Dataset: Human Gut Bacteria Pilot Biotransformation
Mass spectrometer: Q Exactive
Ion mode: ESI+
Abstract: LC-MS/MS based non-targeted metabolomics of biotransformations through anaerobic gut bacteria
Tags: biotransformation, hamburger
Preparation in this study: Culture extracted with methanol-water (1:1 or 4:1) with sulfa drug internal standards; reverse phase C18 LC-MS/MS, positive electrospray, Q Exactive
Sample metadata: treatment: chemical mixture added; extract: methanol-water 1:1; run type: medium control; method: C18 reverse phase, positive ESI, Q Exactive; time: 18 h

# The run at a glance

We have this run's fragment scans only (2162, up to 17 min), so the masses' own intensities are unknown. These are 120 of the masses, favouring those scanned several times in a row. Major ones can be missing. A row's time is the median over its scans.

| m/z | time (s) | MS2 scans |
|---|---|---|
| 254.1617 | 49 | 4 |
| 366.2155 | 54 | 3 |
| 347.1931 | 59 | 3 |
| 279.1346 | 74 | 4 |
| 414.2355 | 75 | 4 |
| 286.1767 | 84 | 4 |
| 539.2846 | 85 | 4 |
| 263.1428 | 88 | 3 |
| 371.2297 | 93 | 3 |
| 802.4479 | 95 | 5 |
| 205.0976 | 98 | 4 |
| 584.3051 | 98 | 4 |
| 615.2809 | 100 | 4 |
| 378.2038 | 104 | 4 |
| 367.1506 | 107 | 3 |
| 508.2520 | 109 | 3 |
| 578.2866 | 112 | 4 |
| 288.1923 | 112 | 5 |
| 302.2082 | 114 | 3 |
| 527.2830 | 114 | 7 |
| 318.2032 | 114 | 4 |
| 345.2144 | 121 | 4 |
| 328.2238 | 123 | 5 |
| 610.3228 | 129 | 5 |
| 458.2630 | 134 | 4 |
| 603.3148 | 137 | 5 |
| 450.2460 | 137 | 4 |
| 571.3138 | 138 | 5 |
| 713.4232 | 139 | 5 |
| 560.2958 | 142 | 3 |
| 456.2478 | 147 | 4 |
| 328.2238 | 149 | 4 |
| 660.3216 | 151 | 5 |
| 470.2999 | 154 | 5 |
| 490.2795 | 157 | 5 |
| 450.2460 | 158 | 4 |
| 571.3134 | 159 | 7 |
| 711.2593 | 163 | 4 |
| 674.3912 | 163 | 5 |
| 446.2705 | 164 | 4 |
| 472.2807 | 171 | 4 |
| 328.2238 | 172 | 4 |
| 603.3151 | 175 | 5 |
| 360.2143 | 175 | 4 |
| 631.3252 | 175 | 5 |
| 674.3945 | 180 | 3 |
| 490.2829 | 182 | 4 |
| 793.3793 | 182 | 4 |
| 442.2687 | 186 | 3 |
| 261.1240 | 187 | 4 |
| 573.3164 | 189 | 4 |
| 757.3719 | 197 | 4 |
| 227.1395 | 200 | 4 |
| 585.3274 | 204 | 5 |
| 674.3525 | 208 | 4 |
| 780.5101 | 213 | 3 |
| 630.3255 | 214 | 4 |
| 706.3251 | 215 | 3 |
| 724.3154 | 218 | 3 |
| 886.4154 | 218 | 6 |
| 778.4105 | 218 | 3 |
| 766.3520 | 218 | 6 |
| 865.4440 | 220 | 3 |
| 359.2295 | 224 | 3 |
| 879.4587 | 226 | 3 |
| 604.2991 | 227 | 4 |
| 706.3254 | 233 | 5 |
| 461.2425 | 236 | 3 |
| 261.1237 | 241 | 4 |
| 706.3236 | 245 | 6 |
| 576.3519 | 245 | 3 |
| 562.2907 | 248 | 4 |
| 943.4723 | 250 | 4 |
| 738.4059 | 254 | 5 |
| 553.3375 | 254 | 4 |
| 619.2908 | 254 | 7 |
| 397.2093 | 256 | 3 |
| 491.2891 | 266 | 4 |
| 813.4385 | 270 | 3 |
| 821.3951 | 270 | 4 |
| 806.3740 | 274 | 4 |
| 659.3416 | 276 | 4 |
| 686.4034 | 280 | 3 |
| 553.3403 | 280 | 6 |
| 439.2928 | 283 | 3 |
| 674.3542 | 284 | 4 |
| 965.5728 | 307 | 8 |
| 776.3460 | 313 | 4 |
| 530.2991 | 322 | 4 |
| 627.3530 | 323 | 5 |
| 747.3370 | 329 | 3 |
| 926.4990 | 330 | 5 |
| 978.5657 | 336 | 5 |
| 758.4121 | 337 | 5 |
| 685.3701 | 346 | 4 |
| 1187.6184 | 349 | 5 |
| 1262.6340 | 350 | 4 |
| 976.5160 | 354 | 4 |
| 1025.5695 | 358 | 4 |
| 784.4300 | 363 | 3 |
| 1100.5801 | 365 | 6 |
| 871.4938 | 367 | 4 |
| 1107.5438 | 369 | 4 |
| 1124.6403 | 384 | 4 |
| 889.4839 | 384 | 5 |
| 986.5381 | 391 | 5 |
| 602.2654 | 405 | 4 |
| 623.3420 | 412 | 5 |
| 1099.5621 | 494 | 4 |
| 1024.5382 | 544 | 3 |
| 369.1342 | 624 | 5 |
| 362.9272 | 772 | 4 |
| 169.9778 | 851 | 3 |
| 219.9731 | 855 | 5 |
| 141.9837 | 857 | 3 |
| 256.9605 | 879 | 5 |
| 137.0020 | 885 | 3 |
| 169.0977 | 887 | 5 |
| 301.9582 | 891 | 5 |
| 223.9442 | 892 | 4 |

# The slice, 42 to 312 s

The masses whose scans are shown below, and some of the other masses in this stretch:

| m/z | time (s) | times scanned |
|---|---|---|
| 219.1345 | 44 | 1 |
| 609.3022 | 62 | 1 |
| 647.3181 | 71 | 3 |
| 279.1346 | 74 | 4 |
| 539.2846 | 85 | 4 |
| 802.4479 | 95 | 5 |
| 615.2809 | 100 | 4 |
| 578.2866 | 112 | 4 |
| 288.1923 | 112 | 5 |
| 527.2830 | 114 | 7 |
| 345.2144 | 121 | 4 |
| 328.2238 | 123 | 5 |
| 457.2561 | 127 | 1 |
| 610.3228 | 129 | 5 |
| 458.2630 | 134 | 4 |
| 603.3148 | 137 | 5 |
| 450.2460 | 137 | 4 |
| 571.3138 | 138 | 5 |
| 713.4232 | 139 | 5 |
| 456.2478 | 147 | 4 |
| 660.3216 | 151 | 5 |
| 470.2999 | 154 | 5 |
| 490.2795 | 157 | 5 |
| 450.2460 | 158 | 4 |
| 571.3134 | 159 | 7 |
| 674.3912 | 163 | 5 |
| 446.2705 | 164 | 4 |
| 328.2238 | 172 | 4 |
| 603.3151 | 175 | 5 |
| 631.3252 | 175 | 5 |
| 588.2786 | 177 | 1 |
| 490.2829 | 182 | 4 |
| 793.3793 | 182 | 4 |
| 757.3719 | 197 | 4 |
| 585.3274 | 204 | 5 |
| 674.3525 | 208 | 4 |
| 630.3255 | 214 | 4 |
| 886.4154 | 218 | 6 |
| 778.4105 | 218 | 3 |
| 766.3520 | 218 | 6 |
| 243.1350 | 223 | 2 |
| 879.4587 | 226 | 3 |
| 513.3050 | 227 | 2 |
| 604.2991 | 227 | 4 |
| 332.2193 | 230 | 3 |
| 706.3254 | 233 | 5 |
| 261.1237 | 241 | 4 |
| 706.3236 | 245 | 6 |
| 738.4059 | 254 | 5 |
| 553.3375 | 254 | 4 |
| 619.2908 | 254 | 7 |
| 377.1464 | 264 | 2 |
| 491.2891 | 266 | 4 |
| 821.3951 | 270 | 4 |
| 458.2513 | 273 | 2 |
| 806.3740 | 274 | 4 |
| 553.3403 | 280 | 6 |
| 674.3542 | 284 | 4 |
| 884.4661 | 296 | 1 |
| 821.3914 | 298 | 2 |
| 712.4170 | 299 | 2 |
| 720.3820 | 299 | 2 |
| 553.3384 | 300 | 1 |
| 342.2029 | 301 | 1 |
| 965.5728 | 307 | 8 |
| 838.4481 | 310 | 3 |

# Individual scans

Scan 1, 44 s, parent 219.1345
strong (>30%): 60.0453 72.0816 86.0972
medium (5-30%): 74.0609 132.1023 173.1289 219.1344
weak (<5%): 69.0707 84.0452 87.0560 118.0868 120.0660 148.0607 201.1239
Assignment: C9H19N2O4+; most likely C9H18N2O4 as [M+H]+. No structure assigned. (p = 0.98). Class: Carboxylic acids and derivatives.
Fragment ions:
  60.0453: C2H6NO+
  72.0816: C4H10N+
  74.0609: C3H8NO+
  86.0972: C5H12N+
  132.1023: C6H14NO2+
  173.1289: C8H17N2O2+
  219.1344: C9H19N2O4+ precursor

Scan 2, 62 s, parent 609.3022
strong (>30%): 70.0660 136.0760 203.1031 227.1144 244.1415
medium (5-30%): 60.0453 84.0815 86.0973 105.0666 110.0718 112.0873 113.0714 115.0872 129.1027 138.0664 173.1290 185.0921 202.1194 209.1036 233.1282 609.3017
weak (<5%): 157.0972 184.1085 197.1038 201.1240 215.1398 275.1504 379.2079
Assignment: Tentative composition C26H41N8O9+. Another ion of the same compound would help confirm this. (p = 0.75).
Fragment ions:
  60.0453: C2H6NO+
  70.0660: C4H8N+
  84.0815: C5H10N+
  86.0973: C5H12N+
  105.0666: C3H9N2O2+
  110.0718: C5H8N3+
  112.0873: C5H10N3+
  113.0714: C5H9N2O+
  115.0872: C5H11N2O+
  129.1027: C6H13N2O+
  136.0760: C8H10NO+
  138.0664: C6H8N3O+
  157.0972: C7H13N2O2+
  173.1290: C8H17N2O2+
  185.0921: C8H13N2O3+
  201.1240: C9H17N2O3+
  202.1194: C8H16N3O3+
  203.1031: C8H15N2O4+
  227.1144: C9H15N4O3+
  244.1415: C9H18N5O3+
  379.2079: C16H31N2O8+
  609.3017: C26H41N8O9+ precursor

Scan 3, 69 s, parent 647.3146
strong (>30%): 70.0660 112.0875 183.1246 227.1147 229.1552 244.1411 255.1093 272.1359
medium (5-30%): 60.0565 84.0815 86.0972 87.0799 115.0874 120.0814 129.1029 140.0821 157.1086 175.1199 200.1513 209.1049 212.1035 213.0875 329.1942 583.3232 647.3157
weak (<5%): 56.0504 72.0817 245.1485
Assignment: Fragments with one fitting formula: 157.1086 C6H13N4O+, 140.0821 C6H10N3O+, 129.1029 C6H13N2O+, 120.0814 C8H10N+, 115.0874 C5H11N2O+, 112.0875 C5H10N3+, 86.0972 C5H12N+, 84.0815 C5H10N+. Formula: undetermined. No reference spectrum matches.

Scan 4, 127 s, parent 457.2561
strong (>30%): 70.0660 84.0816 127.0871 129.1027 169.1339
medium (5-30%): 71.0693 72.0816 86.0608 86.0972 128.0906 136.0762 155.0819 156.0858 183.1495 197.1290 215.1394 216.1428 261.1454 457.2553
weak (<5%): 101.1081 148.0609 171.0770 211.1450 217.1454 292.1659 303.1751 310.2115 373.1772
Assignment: Fragments with one fitting formula: 169.1339 C9H17N2O+, 155.0819 C7H11N2O2+, 136.0762 C8H10NO+, 129.1027 C6H13N2O+, 127.0871 C6H11N2O+, 86.0972 C5H12N+, 86.0608 C4H8NO+, 84.0816 C5H10N+. Formula: undetermined. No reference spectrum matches.

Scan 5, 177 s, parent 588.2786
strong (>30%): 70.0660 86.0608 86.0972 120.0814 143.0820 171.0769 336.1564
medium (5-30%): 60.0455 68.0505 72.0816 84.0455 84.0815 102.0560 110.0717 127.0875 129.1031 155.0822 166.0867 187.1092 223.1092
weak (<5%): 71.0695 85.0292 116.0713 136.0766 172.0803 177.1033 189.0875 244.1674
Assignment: Fragments with one fitting formula: 171.0769 C7H11N2O3+, 155.0822 C7H11N2O2+, 143.0820 C6H11N2O2+, 129.1031 C6H13N2O+, 127.0875 C6H11N2O+, 120.0814 C8H10N+, 110.0717 C5H8N3+, 86.0972 C5H12N+, 86.0608 C4H8NO+, 84.0815 C5H10N+, 72.0816 C4H10N+. Formula: undetermined. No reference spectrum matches.

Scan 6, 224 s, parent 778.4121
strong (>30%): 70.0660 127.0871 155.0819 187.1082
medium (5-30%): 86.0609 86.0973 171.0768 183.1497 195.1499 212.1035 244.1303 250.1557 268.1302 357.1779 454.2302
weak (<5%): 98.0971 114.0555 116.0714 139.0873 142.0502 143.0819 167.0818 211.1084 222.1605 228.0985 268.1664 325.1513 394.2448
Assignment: C35H56N9O11+; most likely C35H55N9O11 as [M+H]+. No structure assigned. (p = 0.89). Class: Polypeptides.
Ranked candidates for C35H55N9O11 [M+H]+:
  0.11 CC(C)CC(NC(=O)C1CCCN1C(=O)CN)C(=O)NCC(=O)N1CCCC1C(=O)N1CC(O)CC1C(=O)NCC(=O)N1CCCC1C(=O)NC(C)C(=O)O (in silico)
  0.89 none of these
Fragment ions:
  70.0660: C4H8N+
  86.0609: C4H8NO+
  86.0973: C5H12N+
  127.0871: C6H11N2O+
  142.0502: C6H8NO3+
  155.0819: C7H11N2O2+
  171.0768: C7H11N2O3+
  183.1497: C10H19N2O+
  187.1082: C8H15N2O3+
  195.1499: C11H19N2O+
  212.1035: C9H14N3O3+
  228.0985: C9H14N3O4+
  244.1303: C10H18N3O4+
  250.1557: C13H20N3O2+
  268.1302: C12H18N3O4+

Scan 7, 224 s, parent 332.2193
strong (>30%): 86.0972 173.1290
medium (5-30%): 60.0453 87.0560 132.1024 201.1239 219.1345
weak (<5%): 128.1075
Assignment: C15H30N3O5+; most likely C15H29N3O5 as [M+H]+. No structure assigned. (p = 1.00). Class: Carboxylic acids and derivatives.
Ranked candidates for C15H29N3O5 [M+H]+:
  0.16 Ser-Ile-Ile, CCC(C)C(NC(=O)C(NC(=O)C(N)CO)C(C)CC)C(=O)O
  0.10 Ser-Ile-Leu, CCC(C)C(NC(=O)C(N)CO)C(=O)NC(CC(C)C)C(=O)O
  0.04 Ser-Leu-Leu, CC(C)CC(NC(=O)C(CC(C)C)NC(=O)C(N)CO)C(=O)O
  0.04 Ser-Leu-Ile, CCC(C)C(NC(=O)C(CC(C)C)NC(=O)C(N)CO)C(=O)O
  0.66 none of these
Fragment ions:
  60.0453: C2H6NO+
  86.0972: C5H12N+
  87.0560: C3H7N2O+
  128.1075: C7H14NO+
  132.1024: C6H14NO2+
  173.1290: C8H17N2O2+
  201.1239: C9H17N2O3+
  219.1345: C9H19N2O4+

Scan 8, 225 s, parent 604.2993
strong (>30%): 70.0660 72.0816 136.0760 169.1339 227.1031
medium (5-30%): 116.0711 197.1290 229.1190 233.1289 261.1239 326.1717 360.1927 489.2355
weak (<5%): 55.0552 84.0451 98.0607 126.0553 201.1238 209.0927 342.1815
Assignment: Likely beta-casochemotide-1, CC(C)C(NC(=O)C1CCCN1C(=O)C(N)Cc1ccc(O)cc1)C(=O)NC(CCC(=O)O)C(=O)N1CCCC1C(=O)O or a close isomer (C29H41N5O9, [M+H]+). (p = 0.77). Class: Polypeptides.
Fragment ions:
  70.0660: C4H8N+
  72.0816: C4H10N+
  116.0711: C5H10NO2+
  136.0760: C8H10NO+
  169.1339: C9H17N2O+
  197.1290: C10H17N2O2+
  201.1238: C9H17N2O3+
  227.1031: C10H15N2O4+
  229.1190: C10H17N2O4+
  233.1289: C13H17N2O2+
  261.1239: C14H17N2O3+
  326.1717: C15H24N3O5+
  360.1927: C19H26N3O4+
  489.2355: C24H33N4O7+

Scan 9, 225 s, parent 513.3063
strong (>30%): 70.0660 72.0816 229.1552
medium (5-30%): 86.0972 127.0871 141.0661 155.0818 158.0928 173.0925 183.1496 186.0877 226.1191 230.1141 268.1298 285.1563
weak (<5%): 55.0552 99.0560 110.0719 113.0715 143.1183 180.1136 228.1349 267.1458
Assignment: Tentative composition C23H41N6O7+. (p = 0.59).
Fragment ions:
  70.0660: C4H8N+
  72.0816: C4H10N+
  86.0972: C5H12N+
  127.0871: C6H11N2O+
  141.0661: C6H9N2O2+
  155.0818: C7H11N2O2+
  158.0928: C6H12N3O2+
  173.0925: C7H13N2O3+
  183.1496: C10H19N2O+
  186.0877: C7H12N3O3+
  226.1191: C10H16N3O3+
  229.1552: C11H21N2O3+
  230.1141: C9H16N3O4+
  268.1298: C12H18N3O4+
  285.1563: C12H21N4O4+

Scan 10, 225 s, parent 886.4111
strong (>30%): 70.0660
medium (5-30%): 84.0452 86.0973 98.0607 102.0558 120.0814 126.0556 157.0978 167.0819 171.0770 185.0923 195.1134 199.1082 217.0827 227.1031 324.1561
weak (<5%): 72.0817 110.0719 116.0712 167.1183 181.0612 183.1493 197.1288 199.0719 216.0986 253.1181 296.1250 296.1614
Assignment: Fragments with one fitting formula: 171.0770 C7H11N2O3+, 167.0819 C8H11N2O2+, 157.0978 C7H13N2O2+, 126.0556 C6H8NO2+, 120.0814 C8H10N+, 102.0558 C4H8NO2+, 98.0607 C5H8NO+, 86.0973 C5H12N+, 84.0452 C4H6NO+. Formula: undetermined. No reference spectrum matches.

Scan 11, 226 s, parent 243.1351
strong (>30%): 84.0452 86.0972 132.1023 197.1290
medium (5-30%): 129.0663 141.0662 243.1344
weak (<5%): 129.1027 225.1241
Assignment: C11H19N2O4+; most likely C11H18N2O4 as [M+H]+. No structure assigned. (p = 0.83). Class: Carboxylic acids and derivatives.
Ranked candidates for C11H18N2O4 [M+H]+:
  0.07 3-(5-butan-2-yl-3,6-dioxopiperazin-2-yl)propanoic acid, CCC(C)C1NC(=O)C(CCC(=O)O)NC1=O
  0.06 PyroglutamylIsoleucine, CCC(C)C(NC(=O)C1CCC(=O)N1)C(=O)O
  0.05 Pyroglutamylleucine, CC(C)CC(NC(=O)C1CCC(=O)N1)C(=O)O
  0.82 none of these
Fragment ions:
  84.0452: C4H6NO+
  86.0972: C5H12N+
  129.0663: C5H9N2O2+
  132.1023: C6H14NO2+
  141.0662: C6H9N2O2+
  197.1290: C10H17N2O2+
  243.1344: C11H19N2O4+ precursor

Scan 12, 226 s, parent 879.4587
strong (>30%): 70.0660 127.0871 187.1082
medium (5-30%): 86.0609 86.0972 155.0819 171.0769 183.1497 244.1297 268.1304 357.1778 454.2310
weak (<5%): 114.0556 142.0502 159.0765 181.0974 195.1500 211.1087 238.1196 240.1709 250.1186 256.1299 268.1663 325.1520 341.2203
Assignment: Tentative composition C39H63N10O13+. (p = 0.66).
Fragment ions:
  70.0660: C4H8N+
  86.0609: C4H8NO+
  86.0972: C5H12N+
  127.0871: C6H11N2O+
  155.0819: C7H11N2O2+
  171.0769: C7H11N2O3+
  183.1497: C10H19N2O+
  187.1082: C8H15N2O3+
  238.1196: C11H16N3O3+
  244.1297: C10H18N3O4+
  256.1299: C11H18N3O4+
  268.1304: C12H18N3O4+

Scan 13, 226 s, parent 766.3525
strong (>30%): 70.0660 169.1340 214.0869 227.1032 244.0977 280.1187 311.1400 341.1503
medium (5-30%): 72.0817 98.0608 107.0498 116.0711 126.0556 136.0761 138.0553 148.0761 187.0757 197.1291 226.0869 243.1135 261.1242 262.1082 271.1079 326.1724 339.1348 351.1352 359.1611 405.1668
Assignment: Tentative composition C35H52N5O14+. (p = 0.81).
Fragment ions:
  70.0660: C4H8N+
  72.0817: C4H10N+
  98.0608: C5H8NO+
  107.0498: C7H7O+
  116.0711: C5H10NO2+
  126.0556: C6H8NO2+
  136.0761: C8H10NO+
  138.0553: C7H8NO2+
  148.0761: C9H10NO+
  169.1340: C9H17N2O+
  187.0757: C12H11O2+
  197.1291: C10H17N2O2+
  214.0869: C13H12NO2+
  226.0869: C14H12NO2+
  227.1032: C10H15N2O4+
  243.1135: C14H15N2O2+
  244.0977: C14H14NO3+
  261.1242: C14H17N2O3+
  262.1082: C14H16NO4+
  271.1079: C15H15N2O3+
  280.1187: C14H18NO5+
  311.1400: C18H19N2O3+
  326.1724: C15H24N3O5+
  339.1348: C19H19N2O4+
  341.1503: C19H21N2O4+
  351.1352: C20H19N2O4+
  359.1611: C19H23N2O5+
  405.1668: C20H25N2O7+

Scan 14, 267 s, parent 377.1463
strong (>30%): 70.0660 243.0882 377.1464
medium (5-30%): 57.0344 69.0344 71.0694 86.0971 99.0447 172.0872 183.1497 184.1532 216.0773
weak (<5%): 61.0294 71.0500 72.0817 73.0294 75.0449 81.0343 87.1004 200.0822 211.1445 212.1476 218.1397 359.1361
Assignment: [M+H]+ of C17H20N4O6, probably Riboflavin, Cc1cc2nc3c(=O)[nH]c(=O)nc-3n(CC(O)C(O)C(O)CO)c2cc1C. (p = 0.87). Class: Pteridines and derivatives.
Ranked candidates for C17H20N4O6 [M+H]+:
  0.87 Riboflavin, Cc1cc2nc3c(=O)[nH]c(=O)nc-3n(CC(O)C(O)C(O)CO)c2cc1C
  0.13 none of these
Fragment ions:
  57.0344: C3H5O+
  69.0344: C4H5O+
  70.0660: C4H8N+
  81.0343: C5H5O+
  86.0971: C5H12N+
  99.0447: C5H7O2+
  172.0872: C10H10N3+
  216.0773: C11H10N3O2+
  243.0882: C12H11N4O2+
  359.1361: C17H19N4O5+
  377.1464: C17H21N4O6+ precursor

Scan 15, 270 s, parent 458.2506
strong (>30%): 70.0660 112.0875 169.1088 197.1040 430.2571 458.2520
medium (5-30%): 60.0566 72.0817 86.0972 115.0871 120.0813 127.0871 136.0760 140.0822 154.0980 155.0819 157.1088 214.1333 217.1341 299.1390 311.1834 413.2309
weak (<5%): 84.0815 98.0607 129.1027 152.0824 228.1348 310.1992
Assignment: Tentative composition C22H32N7O4+. (p = 0.80). Class: Carboxylic acids and derivatives.
Ranked candidates for C22H31N7O4 [M+H]+:
  0.08 N=C(N)NCCCC1NC(=O)CNC(=O)C2CCCN2C(=O)C(Cc2ccccc2)NC1=O (in silico)
  0.04 N=C(N)NCCCC1NC(=O)C(Cc2ccccc2)NC(=O)C2CCCN2C(=O)CNC1=O (in silico)
  0.88 none of these
Fragment ions:
  70.0660: C4H8N+
  72.0817: C4H10N+
  86.0972: C5H12N+
  112.0875: C5H10N3+
  115.0871: C5H11N2O+
  120.0813: C8H10N+
  127.0871: C6H11N2O+
  136.0760: C8H10NO+
  140.0822: C6H10N3O+
  154.0980: C7H12N3O+
  155.0819: C7H11N2O2+
  157.1088: C6H13N4O+
  169.1088: C7H13N4O+
  197.1040: C8H13N4O2+
  217.1341: C13H17N2O+
  228.1348: C10H18N3O3+
  311.1834: C13H23N6O3+
  413.2309: C21H29N6O3+
  430.2571: C21H32N7O3+
  458.2520: C22H32N7O4+ precursor

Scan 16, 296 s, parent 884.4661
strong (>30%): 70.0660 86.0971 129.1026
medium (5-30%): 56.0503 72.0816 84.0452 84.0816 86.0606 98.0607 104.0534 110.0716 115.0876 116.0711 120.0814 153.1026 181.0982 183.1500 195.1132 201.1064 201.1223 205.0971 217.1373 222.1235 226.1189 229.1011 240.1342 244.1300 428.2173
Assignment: Fragments with one fitting formula: 153.1026 C8H13N2O+, 129.1026 C6H13N2O+, 120.0814 C8H10N+, 116.0711 C5H10NO2+, 110.0716 C5H8N3+, 98.0607 C5H8NO+, 86.0971 C5H12N+, 86.0606 C4H8NO+, 84.0816 C5H10N+, 84.0452 C4H6NO+. Formula: undetermined. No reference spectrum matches.

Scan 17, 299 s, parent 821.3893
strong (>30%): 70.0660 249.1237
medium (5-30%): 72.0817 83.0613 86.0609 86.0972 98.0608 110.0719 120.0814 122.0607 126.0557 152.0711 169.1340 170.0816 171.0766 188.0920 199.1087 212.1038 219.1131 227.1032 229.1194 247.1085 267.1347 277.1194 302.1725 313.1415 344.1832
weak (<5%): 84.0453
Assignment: Tentative composition C37H57N8O11S+. The call may need more than this one scan. (p = 0.54).
Fragment ions:
  70.0660: C4H8N+
  72.0817: C4H10N+
  83.0613: C4H7N2+
  84.0453: C4H6NO+
  86.0609: C4H8NO+
  86.0972: C5H12N+
  98.0608: C5H8NO+
  110.0719: C5H8N3+
  120.0814: C8H10N+
  122.0607: C7H8NO+
  126.0557: C6H8NO2+
  169.1340: C9H17N2O+
  171.0766: C7H11N2O3+
  188.0920: C8H14NO4+
  212.1038: C9H14N3O3+
  219.1131: C12H15N2O2+
  249.1237: C13H17N2O3+

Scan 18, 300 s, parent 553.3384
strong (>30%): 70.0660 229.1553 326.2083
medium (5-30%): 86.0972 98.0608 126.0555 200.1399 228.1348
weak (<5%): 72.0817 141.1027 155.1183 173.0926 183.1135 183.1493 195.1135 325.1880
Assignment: Tentatively CCC(C)C(NC(=O)C(N)CC(N)=O)C(=O)N1CCCC1C(=O)N1CCCC1C(=O)NC(CC(C)C)C(=O)O or a related isomer (C26H44N6O7, [M+H]+). (p = 0.52). Class: Polypeptides. This scan alone may not settle the call.
Ranked candidates for C26H44N6O7 [M+H]+:
  0.28 CCC(C)C(NC(=O)C(N)CC(N)=O)C(=O)N1CCCC1C(=O)N1CCCC1C(=O)NC(CC(C)C)C(=O)O
  0.08 CCC(C)C(NC(=O)C1CCCN1C(=O)C1CCCN1C(=O)C(NC(=O)C(N)CC(N)=O)C(C)CC)C(=O)O (in silico)
  0.64 none of these
Fragment ions:
  70.0660: C4H8N+
  86.0972: C5H12N+
  98.0608: C5H8NO+
  126.0555: C6H8NO2+
  155.1183: C8H15N2O+
  183.1135: C9H15N2O2+
  195.1135: C10H15N2O2+
  200.1399: C9H18N3O2+
  228.1348: C10H18N3O3+
  229.1553: C11H21N2O3+
  326.2083: C16H28N3O4+

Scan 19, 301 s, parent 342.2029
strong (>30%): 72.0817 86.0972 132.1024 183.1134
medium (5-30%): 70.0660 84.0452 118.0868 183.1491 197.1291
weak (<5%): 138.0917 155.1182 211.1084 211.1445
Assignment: C16H28N3O5+; most likely C16H27N3O5 as [M+H]+. No structure assigned. (p = 0.83). Class: Carboxylic acids and derivatives.
Ranked candidates for C16H27N3O5 [M+H]+:
  0.09 CC(C)CC(NC(=O)C(NC(=O)C1CCC(=O)N1)C(C)C)C(=O)O (in silico)
  0.04 CCC(C)C(NC(=O)C(NC(=O)C1CCC(=O)N1)C(C)C)C(=O)O (in silico)
  0.87 none of these
Fragment ions:
  70.0660: C4H8N+
  72.0817: C4H10N+
  84.0452: C4H6NO+
  86.0972: C5H12N+
  118.0868: C5H12NO2+
  132.1024: C6H14NO2+
  155.1182: C8H15N2O+
  183.1134: C9H15N2O2+
  183.1491: C10H19N2O+
  197.1291: C10H17N2O2+
  211.1084: C10H15N2O3+

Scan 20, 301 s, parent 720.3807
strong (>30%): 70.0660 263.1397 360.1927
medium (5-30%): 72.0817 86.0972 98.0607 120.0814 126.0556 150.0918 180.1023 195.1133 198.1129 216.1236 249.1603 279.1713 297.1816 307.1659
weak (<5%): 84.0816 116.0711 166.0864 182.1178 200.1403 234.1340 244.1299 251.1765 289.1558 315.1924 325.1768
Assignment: Fragments with one fitting formula: 150.0918 C9H12NO+, 126.0556 C6H8NO2+, 120.0814 C8H10N+, 98.0607 C5H8NO+, 86.0972 C5H12N+. Formula: undetermined. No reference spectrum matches.

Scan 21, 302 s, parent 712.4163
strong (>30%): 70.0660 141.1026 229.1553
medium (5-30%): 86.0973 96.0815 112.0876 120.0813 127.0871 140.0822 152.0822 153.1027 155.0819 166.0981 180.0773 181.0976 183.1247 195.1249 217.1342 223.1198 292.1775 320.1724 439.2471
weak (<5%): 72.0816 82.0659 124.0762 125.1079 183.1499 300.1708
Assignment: Fragments with one fitting formula: 166.0981 C8H12N3O+, 155.0819 C7H11N2O2+, 153.1027 C8H13N2O+, 152.0822 C7H10N3O+, 141.1026 C7H13N2O+, 140.0822 C6H10N3O+, 127.0871 C6H11N2O+, 120.0813 C8H10N+, 112.0876 C5H10N3+, 96.0815 C6H10N+, 86.0973 C5H12N+. Formula: undetermined. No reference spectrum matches.

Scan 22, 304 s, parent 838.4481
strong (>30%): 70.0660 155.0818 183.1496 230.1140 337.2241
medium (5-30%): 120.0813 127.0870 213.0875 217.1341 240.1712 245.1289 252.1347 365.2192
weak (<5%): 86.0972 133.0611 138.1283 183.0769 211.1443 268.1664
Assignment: Tentatively CCC(C)C(NC(=O)C1CCCN1C(=O)CNC(=O)C1CCCN1C(=O)C(Cc1ccccc1)NC(=O)C1CCCN1)C(=O)N1CCCC1C(=O)NC(CC(N)=O)C(=O)O or a related isomer (C41H59N9O10, [M+H]+). (p = 0.51). Class: Peptidomimetics.
Ranked candidates for C41H59N9O10 [M+H]+:
  0.42 CCC(C)C(NC(=O)C1CCCN1C(=O)CNC(=O)C1CCCN1C(=O)C(Cc1ccccc1)NC(=O)C1CCCN1)C(=O)N1CCCC1C(=O)NC(CC(N)=O)C(=O)O
  0.03 CC(C)CC(NC(=O)C1CCCN1C(=O)CNC(=O)C1CCCN1C(=O)C(Cc1ccccc1)NC(=O)C1CCCN1)C(=O)N1CCCC1C(=O)NC(CC(N)=O)C(=O)O (in silico)
  0.55 none of these
Fragment ions:
  70.0660: C4H8N+
  86.0972: C5H12N+
  120.0813: C8H10N+
  127.0870: C6H11N2O+
  155.0818: C7H11N2O2+
  183.1496: C10H19N2O+
  213.0875: C9H13N2O4+
  217.1341: C13H17N2O+
  230.1140: C9H16N3O4+
  240.1712: C12H22N3O2+
  245.1289: C14H17N2O2+
  252.1347: C12H18N3O3+

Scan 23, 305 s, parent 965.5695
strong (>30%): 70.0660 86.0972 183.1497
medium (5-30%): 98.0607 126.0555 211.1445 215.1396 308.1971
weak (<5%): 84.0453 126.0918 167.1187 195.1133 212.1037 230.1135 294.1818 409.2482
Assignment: Tentative composition C45H77N10O13+. (p = 0.61).
Ranked candidates for C45H76N10O13 [M+H]+:
  0.12 CCC(C)C(N)C(=O)N1CCCC1C(=O)N1CCCC1C(=O)NC(CC(C)C)C(=O)NC(C(=O)NC(CCC(N)=O)C(=O)NC(C(=O)N1CCCC1C(=O)NC(C(=O)O)C(C)C)C(C)O)C(C)O
  0.88 none of these
Fragment ions:
  70.0660: C4H8N+
  86.0972: C5H12N+
  98.0607: C5H8NO+
  126.0555: C6H8NO2+
  183.1497: C10H19N2O+
  195.1133: C10H15N2O2+
  211.1445: C11H19N2O2+
  215.1396: C10H19N2O3+
  230.1135: C9H16N3O4+
  308.1971: C16H26N3O3+

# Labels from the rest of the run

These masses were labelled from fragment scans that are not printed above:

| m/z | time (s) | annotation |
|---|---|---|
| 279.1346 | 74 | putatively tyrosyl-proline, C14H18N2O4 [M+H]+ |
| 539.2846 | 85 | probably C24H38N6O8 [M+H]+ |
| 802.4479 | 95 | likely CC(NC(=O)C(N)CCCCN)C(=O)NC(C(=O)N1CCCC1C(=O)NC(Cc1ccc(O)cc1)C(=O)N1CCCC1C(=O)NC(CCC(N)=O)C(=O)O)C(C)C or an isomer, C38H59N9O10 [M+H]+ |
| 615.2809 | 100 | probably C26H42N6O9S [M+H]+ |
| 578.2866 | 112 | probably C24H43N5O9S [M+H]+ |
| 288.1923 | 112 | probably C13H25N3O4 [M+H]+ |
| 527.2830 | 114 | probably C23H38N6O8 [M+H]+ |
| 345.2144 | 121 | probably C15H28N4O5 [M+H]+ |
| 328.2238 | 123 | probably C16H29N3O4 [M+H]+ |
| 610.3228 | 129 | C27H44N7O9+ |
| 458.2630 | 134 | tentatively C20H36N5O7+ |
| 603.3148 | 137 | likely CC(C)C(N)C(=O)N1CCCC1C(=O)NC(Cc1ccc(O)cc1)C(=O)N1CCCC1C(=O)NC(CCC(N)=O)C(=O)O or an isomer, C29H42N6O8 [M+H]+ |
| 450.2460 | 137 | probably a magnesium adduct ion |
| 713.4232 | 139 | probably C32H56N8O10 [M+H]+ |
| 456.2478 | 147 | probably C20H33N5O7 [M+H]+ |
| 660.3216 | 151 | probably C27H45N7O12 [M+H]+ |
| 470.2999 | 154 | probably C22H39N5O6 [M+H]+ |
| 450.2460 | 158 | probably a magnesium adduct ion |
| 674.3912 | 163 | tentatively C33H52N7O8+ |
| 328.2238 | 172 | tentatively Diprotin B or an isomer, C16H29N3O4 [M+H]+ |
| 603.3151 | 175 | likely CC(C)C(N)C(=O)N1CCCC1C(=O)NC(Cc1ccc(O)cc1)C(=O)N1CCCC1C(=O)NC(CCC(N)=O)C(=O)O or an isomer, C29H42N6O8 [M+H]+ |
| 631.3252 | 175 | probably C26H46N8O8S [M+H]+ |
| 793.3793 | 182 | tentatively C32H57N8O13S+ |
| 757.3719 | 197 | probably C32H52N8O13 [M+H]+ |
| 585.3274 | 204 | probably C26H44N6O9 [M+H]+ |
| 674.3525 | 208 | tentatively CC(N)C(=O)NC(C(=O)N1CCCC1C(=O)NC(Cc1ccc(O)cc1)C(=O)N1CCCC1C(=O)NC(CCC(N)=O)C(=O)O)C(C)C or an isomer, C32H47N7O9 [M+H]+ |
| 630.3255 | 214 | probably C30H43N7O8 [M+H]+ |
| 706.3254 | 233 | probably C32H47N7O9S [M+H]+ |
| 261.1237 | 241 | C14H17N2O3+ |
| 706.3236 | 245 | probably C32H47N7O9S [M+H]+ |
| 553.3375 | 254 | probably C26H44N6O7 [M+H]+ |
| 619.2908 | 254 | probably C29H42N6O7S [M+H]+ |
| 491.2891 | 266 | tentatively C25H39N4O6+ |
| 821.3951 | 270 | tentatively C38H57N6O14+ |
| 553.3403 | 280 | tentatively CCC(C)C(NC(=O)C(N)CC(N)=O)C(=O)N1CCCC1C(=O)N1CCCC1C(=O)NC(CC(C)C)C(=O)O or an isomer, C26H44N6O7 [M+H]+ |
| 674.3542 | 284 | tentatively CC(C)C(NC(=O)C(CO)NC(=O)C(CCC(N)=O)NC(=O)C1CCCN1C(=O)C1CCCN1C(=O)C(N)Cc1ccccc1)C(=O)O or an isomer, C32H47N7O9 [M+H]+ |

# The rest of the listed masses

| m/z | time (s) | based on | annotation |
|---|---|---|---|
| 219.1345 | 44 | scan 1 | probably C9H18N2O4 [M+H]+ |
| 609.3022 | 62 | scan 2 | tentatively C26H41N8O9+ |
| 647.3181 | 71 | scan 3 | unknown |
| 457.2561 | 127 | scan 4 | unknown |
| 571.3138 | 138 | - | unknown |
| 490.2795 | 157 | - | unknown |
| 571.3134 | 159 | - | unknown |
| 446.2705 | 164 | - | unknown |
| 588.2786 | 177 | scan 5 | unknown |
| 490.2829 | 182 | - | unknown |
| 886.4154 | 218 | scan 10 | unknown |
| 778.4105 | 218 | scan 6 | probably C35H55N9O11 [M+H]+ |
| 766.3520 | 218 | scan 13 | tentatively C35H52N5O14+ |
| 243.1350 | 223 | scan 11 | probably C11H18N2O4 [M+H]+ |
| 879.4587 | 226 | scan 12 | tentatively C39H63N10O13+ |
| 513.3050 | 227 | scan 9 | tentatively C23H41N6O7+ |
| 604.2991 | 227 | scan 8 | likely beta-casochemotide-1 or an isomer, C29H41N5O9 [M+H]+ |
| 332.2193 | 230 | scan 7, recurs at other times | probably C15H29N3O5 [M+H]+ (perhaps background, or a peak's tail) |
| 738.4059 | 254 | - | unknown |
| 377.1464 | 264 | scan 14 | likely Riboflavin, C17H20N4O6 [M+H]+ |
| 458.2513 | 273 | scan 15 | tentatively C22H32N7O4+ |
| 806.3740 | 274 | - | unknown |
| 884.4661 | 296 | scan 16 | unknown |
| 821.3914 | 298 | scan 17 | tentatively C37H57N8O11S+ |
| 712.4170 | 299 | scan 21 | unknown |
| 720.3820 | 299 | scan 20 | unknown |
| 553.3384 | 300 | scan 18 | tentatively CCC(C)C(NC(=O)C(N)CC(N)=O)C(=O)N1CCCC1C(=O)N1CCCC1C(=O)NC(CC(C)C)C(=O)O or an isomer, C26H44N6O7 [M+H]+ |
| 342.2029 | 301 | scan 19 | probably C16H27N3O5 [M+H]+ |
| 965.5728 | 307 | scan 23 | tentatively C45H77N10O13+ |
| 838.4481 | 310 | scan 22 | tentatively CCC(C)C(NC(=O)C1CCCN1C(=O)CNC(=O)C1CCCN1C(=O)C(Cc1ccccc1)NC(=O)C1CCCN1)C(=O)N1CCCC1C(=O)NC(CC(N)=O)C(=O)O or an isomer, C41H59N9O10 [M+H]+ |